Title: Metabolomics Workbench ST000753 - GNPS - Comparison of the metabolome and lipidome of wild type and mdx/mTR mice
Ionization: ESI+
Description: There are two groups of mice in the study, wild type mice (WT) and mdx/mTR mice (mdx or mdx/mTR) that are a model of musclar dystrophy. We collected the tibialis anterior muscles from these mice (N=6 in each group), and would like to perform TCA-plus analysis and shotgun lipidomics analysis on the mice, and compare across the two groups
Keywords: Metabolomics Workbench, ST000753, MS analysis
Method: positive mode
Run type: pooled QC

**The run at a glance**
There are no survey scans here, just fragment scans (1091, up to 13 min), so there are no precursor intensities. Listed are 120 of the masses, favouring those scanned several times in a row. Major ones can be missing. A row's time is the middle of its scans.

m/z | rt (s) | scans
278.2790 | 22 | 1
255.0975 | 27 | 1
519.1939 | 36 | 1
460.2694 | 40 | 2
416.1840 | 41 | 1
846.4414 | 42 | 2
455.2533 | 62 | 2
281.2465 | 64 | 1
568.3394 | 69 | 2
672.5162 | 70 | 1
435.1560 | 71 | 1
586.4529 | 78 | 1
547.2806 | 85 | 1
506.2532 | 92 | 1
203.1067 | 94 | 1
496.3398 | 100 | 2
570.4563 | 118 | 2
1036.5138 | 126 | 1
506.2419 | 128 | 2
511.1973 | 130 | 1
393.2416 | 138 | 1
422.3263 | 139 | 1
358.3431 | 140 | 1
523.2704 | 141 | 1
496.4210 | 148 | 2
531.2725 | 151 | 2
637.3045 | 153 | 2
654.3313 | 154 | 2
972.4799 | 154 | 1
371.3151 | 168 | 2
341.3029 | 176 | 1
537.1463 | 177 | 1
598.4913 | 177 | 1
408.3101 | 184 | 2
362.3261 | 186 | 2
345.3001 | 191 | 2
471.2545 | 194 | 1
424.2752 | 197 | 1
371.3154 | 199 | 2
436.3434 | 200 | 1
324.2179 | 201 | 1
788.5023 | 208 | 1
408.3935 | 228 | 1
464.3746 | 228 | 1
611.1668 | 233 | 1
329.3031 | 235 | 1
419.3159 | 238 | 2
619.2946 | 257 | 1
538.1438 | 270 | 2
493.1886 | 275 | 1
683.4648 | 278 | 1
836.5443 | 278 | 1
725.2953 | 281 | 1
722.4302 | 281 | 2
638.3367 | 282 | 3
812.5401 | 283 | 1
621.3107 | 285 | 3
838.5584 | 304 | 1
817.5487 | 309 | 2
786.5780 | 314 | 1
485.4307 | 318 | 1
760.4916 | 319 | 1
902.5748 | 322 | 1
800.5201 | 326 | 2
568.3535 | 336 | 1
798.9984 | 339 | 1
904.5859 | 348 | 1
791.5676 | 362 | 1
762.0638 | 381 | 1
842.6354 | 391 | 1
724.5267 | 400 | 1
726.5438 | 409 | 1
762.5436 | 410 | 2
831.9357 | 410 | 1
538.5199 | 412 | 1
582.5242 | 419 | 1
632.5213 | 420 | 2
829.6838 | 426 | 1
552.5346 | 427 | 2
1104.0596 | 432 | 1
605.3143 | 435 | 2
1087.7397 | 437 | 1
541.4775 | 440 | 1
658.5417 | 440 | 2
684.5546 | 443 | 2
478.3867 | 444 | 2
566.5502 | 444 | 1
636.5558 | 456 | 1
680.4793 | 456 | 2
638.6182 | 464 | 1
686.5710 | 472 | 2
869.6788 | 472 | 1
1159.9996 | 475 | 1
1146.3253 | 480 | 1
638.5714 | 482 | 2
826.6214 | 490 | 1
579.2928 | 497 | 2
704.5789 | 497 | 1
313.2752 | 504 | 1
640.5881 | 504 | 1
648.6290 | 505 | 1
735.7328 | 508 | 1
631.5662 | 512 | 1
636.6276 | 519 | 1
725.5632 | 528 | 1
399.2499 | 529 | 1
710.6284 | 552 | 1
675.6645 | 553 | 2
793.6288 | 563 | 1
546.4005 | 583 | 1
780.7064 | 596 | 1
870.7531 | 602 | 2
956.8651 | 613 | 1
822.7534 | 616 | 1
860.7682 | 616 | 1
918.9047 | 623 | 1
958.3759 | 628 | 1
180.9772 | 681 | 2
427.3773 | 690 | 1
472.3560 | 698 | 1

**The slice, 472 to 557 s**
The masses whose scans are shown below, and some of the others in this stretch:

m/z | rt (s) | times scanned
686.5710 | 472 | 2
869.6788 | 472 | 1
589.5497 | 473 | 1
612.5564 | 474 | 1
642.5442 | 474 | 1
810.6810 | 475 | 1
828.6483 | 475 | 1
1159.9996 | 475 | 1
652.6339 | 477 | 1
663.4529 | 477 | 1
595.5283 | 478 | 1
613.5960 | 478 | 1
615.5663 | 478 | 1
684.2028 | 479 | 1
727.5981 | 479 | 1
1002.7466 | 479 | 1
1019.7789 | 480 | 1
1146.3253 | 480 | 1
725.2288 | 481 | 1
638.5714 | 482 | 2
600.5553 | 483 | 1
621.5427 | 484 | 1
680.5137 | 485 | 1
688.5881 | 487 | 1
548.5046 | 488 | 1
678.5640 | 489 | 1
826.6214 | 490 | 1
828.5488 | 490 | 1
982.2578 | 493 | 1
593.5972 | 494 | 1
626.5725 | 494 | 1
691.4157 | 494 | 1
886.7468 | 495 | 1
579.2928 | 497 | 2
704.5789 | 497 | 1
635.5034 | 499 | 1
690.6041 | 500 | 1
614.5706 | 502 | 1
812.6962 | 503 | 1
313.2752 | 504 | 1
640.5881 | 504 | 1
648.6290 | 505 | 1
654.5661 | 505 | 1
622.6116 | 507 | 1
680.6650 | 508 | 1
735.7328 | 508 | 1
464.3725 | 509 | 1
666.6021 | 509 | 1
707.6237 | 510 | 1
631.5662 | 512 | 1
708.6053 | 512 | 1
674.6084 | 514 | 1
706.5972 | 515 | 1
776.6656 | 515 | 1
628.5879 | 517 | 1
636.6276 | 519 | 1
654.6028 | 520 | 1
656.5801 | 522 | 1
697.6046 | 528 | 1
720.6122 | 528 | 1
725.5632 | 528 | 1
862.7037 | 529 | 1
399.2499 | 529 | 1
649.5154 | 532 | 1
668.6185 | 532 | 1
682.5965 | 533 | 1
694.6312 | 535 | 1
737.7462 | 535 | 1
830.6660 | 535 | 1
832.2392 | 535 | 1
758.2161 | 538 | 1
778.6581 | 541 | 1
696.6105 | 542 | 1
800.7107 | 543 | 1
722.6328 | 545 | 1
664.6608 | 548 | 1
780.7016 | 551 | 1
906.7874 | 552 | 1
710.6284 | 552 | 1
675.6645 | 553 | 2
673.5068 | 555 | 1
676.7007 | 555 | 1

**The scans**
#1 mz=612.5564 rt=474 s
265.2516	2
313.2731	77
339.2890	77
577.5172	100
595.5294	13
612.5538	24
Fragments are those of a diacylglycerol. Mass fits DG 16:0_18:1, C37H70O5, as [M+NH4]+. Chain lengths come from the fragments; sn-positions and double-bond positions are open.
Peaks: 612.5538 = precursor; 595.5294 = C37H71O5+; 577.5172 = C37H69O4+; 339.2890 = C21H39O3+; 313.2731 = C19H37O3+

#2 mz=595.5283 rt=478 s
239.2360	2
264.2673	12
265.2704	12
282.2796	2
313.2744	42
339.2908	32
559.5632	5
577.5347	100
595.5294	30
Appears at about the same time as scan 1, and the two masses fit one molecule, C37H70O5, as [M+NH4]+ there and [M+H]+ here. That would make the ion C37H71O5+.

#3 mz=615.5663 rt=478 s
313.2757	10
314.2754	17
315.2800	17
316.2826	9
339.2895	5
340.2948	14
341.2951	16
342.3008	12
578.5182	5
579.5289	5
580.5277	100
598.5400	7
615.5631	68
Losses from the precursor: H2O + NH3 to 580.5277. Candidate ion formulas, none certain: C36H75N2O5+ 0.85. If C36H75N2O5+: fragment formulas: 598.5400 C36H72NO5+, 580.5277 C36H70NO4+, 342.3008 C20H40NO3+, 315.2800 C21H35N2+, 313.2757 C19H37O3+. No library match.

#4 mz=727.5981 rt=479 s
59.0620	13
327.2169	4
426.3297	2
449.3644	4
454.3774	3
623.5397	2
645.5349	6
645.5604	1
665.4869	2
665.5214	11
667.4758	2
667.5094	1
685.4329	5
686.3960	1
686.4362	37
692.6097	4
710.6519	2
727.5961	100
Ion formula C45H79N2O5+; adduct and structure open. This ion alone may not settle the call.

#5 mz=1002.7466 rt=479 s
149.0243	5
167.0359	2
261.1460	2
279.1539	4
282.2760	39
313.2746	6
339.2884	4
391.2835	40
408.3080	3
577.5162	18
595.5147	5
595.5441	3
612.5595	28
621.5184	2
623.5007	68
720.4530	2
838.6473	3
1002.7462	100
Best ion formula, uncertain: C59H105NO9P+. This ion alone may not settle the call. (p = 0.64).
Peaks: 1002.7462 = precursor; 838.6473 = C52H89NO5P+; 595.5441 = C41H71O2+; 577.5162 = C37H69O4+; 391.2835 = C24H39O4+; 339.2884 = C21H39O3+; 313.2746 = C19H37O3+; 149.0243 = C8H5O3+

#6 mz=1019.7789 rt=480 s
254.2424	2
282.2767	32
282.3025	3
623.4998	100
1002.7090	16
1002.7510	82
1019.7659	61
Likely formula C59H104NO9P ([M+NH4]+, ion C59H108N2O9P+). (p = 0.75).
Peaks: 1002.7510 = C59H105NO9P+

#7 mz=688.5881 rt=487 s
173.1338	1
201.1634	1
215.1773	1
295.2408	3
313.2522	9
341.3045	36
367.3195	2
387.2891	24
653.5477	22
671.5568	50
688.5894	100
Level 3: DG 18:0_22:5 | C43H74O5 | [M+NH4]+.
Peaks: 688.5894 = precursor; 671.5568 = C43H75O5+; 653.5477 = C43H73O4+; 387.2891 = C25H39O3+; 367.3195 = C23H43O3+; 341.3045 = C21H41O3+; 313.2522 = C22H33O+; 295.2408 = C22H31+

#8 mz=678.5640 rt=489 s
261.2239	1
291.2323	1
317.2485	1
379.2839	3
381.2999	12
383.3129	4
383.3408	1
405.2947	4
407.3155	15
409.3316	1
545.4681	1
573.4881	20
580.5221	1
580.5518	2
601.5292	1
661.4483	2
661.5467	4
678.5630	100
Likely formula C41H72O6 ([M+NH4]+, ion C41H76NO6+). (p = 0.96). Likely class: Glycerolipids.
Peaks: 678.5630 = precursor; 573.4881 = C37H65O4+; 409.3316 = C25H45O4+; 407.3155 = C25H43O4+; 381.2999 = C23H41O4+; 379.2839 = C23H39O4+; 317.2485 = C21H33O2+; 291.2323 = C19H31O2+

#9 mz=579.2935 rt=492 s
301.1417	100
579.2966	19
Ion formula C32H44NaO8+; adduct and structure open. A better scan would help confirm this. (p = 0.94)

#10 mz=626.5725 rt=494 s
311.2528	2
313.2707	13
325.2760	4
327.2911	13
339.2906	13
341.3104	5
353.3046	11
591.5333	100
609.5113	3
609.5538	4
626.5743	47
Likely formula C38H72O5 ([M+NH4]+, ion C38H76NO5+). (p = 0.98). Likely class: Glycerolipids.
Peaks: 626.5743 = precursor; 591.5333 = C38H71O4+; 353.3046 = C22H41O3+; 339.2906 = C21H39O3+; 327.2911 = C20H39O3+

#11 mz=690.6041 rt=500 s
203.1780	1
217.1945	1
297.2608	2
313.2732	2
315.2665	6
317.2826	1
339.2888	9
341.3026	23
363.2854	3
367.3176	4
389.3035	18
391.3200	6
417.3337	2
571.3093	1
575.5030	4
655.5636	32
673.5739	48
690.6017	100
Level 3: DG 40:4 | C43H76O5 | [M+NH4]+. Sum composition; the individual chains are not resolved.
Peaks: 690.6017 = precursor; 673.5739 = C43H77O5+; 655.5636 = C43H75O4+; 575.5030 = C37H67O4+; 391.3200 = C25H43O3+; 389.3035 = C25H41O3+; 339.2888 = C21H39O3+; 315.2665 = C22H35O+; 313.2732 = C19H37O3+

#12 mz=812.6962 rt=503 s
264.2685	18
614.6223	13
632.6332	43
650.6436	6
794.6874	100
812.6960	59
Ion formula C48H94NO8+; adduct and structure open. (p = 1.00). Likely class: Sphingolipids.
Peaks: 812.6960 = precursor; 794.6874 = C48H92NO7+; 650.6436 = C42H84NO3+; 632.6332 = C42H82NO2+; 614.6223 = C42H80NO+; 264.2685 = C18H34N+

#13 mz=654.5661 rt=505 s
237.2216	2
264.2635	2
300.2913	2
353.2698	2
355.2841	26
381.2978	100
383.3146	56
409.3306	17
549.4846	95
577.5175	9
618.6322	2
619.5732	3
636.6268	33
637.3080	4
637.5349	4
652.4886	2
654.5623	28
Likely formula C39H72O6 ([M+NH4]+, ion C39H76NO6+). (p = 0.98). Likely class: Glycerolipids.
Peaks: 654.5623 = precursor; 577.5175 = C37H69O4+; 549.4846 = C35H65O4+; 409.3306 = C25H45O4+; 383.3146 = C23H43O4+; 381.2978 = C23H41O4+; 355.2841 = C21H39O4+

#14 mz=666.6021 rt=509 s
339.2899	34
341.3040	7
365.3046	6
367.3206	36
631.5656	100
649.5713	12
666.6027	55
The fragments point to diacylglycerol: DG 18:1_20:1, C41H76O5, [M+NH4]+.
Peaks: 666.6027 = precursor; 631.5656 = C41H75O4+; 367.3206 = C23H43O3+; 365.3046 = C23H41O3+; 341.3040 = C21H41O3+; 339.2899 = C21H39O3+

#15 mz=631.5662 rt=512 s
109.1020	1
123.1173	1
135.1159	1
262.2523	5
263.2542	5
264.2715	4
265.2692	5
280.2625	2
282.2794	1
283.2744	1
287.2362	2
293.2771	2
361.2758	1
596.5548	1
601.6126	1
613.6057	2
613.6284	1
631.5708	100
Small ions: 123.1173 C9H15+, 109.1020 C8H13+. No formula scored well. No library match.

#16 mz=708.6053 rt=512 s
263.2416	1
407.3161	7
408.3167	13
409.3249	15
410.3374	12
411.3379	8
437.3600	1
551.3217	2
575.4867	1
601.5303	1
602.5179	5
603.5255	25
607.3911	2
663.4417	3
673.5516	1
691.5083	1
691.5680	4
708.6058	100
Best ion formula, uncertain: C43H80NO6+. (p = 0.87) Likely class: Glycerolipids. The selected precursor is its M+2 isotope peak.

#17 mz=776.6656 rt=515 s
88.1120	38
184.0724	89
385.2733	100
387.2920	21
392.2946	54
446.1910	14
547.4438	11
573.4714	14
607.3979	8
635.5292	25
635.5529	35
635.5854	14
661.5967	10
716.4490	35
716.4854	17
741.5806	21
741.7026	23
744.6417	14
Losses from the precursor: CH4O to 744.6417. Small ions: 88.1120 C5H14N+. No formula scored well. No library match.

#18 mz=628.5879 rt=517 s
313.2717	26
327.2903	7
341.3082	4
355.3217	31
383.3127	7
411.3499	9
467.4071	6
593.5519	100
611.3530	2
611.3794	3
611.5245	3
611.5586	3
DG 16:0_19:0, C38H74O5, [M+NH4]+; diacylglycerol by its class-specific fragments.
Peaks: 593.5519 = C38H73O4+; 355.3217 = C22H43O3+; 327.2903 = C20H39O3+

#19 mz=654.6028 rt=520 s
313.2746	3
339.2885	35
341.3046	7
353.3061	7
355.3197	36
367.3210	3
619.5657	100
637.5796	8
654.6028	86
Level 3: DG 18:1_19:0 | C40H76O5 | [M+NH4]+.
Peaks: 654.6028 = precursor; 637.5796 = C40H77O5+; 619.5657 = C40H75O4+; 355.3197 = C22H43O3+; 353.3061 = C22H41O3+; 341.3046 = C21H41O3+; 339.2885 = C21H39O3+

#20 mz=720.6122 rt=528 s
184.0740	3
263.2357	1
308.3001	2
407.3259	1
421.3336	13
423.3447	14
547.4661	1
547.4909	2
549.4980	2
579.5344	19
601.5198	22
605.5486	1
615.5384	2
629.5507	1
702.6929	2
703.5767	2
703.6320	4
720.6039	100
Candidate ion formulas, none certain: C44H82NO6+ 0.67. The first would be C44H78O6 as [M+NH4]+. If C44H82NO6+: fragment formulas: 629.5507 C41H73O4+, 605.5486 C39H73O4+, 601.5198 C39H69O4+, 579.5344 C37H71O4+, 547.4909 C32H67O6+, 423.3447 C26H47O4+, 421.3336 C26H45O4+, 263.2357 C18H31O+. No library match.

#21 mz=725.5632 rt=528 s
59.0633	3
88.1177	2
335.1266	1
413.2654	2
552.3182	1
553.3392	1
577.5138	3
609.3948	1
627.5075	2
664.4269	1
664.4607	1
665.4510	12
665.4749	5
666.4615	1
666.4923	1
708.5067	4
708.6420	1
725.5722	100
Best ion formula, uncertain: C44H78NaO6+. This ion alone may not settle the call.

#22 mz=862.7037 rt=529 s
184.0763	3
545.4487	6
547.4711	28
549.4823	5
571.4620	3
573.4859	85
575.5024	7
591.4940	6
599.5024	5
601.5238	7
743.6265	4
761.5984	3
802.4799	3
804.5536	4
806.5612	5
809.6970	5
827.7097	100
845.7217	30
Best ion formula, uncertain: C50H97NNaO8+. This ion alone may not settle the call.

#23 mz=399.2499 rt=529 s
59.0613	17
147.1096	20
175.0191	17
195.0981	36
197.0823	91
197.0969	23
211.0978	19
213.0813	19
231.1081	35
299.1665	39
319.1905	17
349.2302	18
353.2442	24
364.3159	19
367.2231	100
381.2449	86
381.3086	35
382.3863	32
Losses from the precursor: CH4O to 367.2231, CH2O2 to 353.2442. Small ions: 59.0613 C2H7N2+. No formula scored well. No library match.

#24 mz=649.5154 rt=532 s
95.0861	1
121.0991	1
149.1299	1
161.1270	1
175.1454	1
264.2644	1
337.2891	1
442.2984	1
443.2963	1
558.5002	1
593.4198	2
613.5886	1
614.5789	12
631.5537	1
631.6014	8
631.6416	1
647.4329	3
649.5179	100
Small ions: 95.0861 C7H11+. No formula scored well. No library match.

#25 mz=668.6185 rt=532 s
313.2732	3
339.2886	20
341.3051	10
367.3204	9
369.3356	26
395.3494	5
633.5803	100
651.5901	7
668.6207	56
Fragments are those of a diacylglycerol. Mass fits DG 38:1, C41H78O5, as [M+NH4]+.
Peaks: 668.6207 = precursor; 651.5901 = C41H79O5+; 633.5803 = C41H77O4+; 369.3356 = C23H45O3+; 367.3204 = C23H43O3+; 341.3051 = C21H41O3+; 339.2886 = C21H39O3+

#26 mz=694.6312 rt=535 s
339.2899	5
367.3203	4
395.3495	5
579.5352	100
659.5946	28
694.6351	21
Likely formula C43H80O5 ([M+NH4]+, ion C43H84NO5+). (p = 0.97). Likely class: Glycerolipids.
Peaks: 694.6351 = precursor; 659.5946 = C43H79O4+; 579.5352 = C37H71O4+; 339.2899 = C21H39O3+

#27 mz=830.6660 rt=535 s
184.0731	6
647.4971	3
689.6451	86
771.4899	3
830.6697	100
Ion formula C47H93NO8P+; adduct and structure open. (p = 1.00). Likely class: Glycerophospholipids.
Peaks: 830.6697 = precursor; 689.6451 = C45H85O4+; 647.4971 = C36H72O7P+; 184.0731 = C5H15NO4P+

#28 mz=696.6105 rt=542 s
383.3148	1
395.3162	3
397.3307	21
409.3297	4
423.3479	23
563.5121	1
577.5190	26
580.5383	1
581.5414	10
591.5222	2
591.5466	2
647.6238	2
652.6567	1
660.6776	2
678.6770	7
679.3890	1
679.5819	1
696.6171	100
Ion formula C42H82NO6+; adduct and structure open. (p = 0.98). Likely class: Glycerolipids.
Peaks: 696.6171 = precursor; 577.5190 = C37H69O4+; 423.3479 = C26H47O4+; 409.3297 = C25H45O4+; 397.3307 = C24H45O4+; 395.3162 = C24H43O4+

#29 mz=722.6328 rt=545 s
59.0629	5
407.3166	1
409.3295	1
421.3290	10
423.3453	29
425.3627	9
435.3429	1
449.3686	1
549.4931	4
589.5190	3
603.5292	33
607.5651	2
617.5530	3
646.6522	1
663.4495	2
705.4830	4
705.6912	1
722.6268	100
Ion formula C44H84NO6+; adduct and structure open. (p = 0.99). Likely class: Glycerolipids.
Peaks: 722.6268 = precursor; 607.5651 = C39H75O4+; 589.5190 = C38H69O4+; 425.3627 = C26H49O4+; 423.3453 = C26H47O4+; 421.3290 = C26H45O4+; 409.3295 = C25H45O4+

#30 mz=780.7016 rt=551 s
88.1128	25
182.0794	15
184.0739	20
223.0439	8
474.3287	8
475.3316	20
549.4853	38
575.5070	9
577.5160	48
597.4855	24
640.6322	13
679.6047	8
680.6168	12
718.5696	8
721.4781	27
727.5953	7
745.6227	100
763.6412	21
Best ion formula, uncertain: C48H94NO6+. A better scan would help confirm this.

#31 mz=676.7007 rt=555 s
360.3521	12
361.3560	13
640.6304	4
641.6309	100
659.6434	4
Likely inorganic or metal-containing ion. (p = 0.80)

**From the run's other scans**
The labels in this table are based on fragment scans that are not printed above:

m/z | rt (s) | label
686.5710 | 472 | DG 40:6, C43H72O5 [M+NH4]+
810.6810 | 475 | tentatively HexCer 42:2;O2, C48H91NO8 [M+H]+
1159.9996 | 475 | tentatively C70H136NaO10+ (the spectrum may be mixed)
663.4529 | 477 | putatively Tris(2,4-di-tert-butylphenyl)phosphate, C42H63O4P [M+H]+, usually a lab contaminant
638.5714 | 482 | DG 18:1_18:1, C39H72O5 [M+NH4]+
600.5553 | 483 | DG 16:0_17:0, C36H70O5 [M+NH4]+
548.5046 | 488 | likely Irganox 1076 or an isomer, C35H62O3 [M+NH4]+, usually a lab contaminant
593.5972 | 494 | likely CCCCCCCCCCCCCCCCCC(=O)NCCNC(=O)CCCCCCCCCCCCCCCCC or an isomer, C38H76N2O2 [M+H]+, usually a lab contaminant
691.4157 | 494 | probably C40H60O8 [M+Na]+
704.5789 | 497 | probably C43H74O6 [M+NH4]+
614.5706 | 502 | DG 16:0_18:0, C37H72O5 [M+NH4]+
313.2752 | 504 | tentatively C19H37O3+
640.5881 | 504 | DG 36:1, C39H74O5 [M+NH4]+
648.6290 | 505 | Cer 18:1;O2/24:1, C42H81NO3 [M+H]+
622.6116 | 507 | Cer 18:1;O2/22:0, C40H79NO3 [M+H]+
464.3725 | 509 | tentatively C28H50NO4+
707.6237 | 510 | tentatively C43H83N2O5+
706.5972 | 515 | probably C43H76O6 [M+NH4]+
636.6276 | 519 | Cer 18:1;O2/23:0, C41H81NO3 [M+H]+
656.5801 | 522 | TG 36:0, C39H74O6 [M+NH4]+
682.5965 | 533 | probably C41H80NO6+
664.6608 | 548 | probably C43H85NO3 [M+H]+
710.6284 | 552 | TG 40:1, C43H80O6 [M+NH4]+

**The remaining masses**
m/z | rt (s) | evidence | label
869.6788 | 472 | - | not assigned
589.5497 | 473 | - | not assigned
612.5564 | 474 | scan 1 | DG 16:0_18:1, C37H70O5 [M+NH4]+
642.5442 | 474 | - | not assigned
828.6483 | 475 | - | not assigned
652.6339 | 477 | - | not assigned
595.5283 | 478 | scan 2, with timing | probably [M+H]+ of the molecule that gives 612.5564 (DG 16:0_18:1)
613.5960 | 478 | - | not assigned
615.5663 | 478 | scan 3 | not assigned
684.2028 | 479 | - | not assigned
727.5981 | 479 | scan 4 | probably C45H79N2O5+
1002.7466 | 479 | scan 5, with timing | probably [M+H]+ of the molecule that gives 1019.7789 (C59H104NO9P)
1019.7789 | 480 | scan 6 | probably C59H104NO9P [M+NH4]+
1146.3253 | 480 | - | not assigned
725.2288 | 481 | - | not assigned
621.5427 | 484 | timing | probably [M+H]+ of the molecule that gives 638.5714 (DG 18:1_18:1)
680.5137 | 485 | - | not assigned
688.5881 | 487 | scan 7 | DG 18:0_22:5, C43H74O5 [M+NH4]+
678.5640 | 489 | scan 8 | probably C41H72O6 [M+NH4]+
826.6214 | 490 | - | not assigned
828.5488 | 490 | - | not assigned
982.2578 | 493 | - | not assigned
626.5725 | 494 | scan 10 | probably C38H72O5 [M+NH4]+
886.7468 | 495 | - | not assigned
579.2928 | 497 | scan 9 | probably C32H44NaO8+
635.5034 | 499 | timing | probably [M+K]+ of the molecule that gives 614.5706 (DG 16:0_18:0)
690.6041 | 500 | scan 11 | DG 40:4, C43H76O5 [M+NH4]+
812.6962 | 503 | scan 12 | C48H94NO8+
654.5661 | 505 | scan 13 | probably C39H72O6 [M+NH4]+
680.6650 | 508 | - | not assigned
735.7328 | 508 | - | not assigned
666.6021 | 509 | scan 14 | DG 18:1_20:1, C41H76O5 [M+NH4]+
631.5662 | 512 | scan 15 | not assigned
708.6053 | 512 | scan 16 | perhaps an isotope peak of C43H80NO6+
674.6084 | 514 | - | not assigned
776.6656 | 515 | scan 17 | not assigned
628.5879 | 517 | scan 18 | DG 16:0_19:0, C38H74O5 [M+NH4]+
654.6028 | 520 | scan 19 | DG 18:1_19:0, C40H76O5 [M+NH4]+
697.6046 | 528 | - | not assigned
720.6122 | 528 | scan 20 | not assigned
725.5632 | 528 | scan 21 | tentatively C44H78NaO6+
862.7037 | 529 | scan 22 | tentatively C50H97NNaO8+
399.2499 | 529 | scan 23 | not assigned
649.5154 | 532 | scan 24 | not assigned
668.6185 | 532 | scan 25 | DG 38:1, C41H78O5 [M+NH4]+
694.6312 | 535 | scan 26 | probably C43H80O5 [M+NH4]+
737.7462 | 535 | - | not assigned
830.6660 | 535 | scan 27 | C47H93NO8P+
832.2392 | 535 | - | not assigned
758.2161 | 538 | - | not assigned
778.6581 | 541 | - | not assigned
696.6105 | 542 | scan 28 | C42H82NO6+
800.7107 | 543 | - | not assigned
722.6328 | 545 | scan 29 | C44H84NO6+
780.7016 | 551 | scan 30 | tentatively C48H94NO6+
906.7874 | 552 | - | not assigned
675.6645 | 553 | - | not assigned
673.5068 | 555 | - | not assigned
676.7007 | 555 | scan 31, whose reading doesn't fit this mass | not assigned

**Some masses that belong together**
- At 474 s, 2 masses probably come from one molecule, DG 16:0_18:1 (C37H70O5): 612.5564 [M+NH4]+ and 595.5283 [M+H]+.
- At 480 s, 2 masses probably come from one molecule, C59H104NO9P: 1019.7789 [M+NH4]+ and 1002.7466 [M+H]+.
- At 482 s, 2 masses probably come from one molecule, DG 18:1_18:1 (C39H72O5): 638.5714 [M+NH4]+ and 621.5427 [M+H]+.
- At 502 s, 2 masses probably come from one molecule, DG 16:0_18:0 (C37H72O5): 614.5706 [M+NH4]+ and 635.5034 [M+K]+.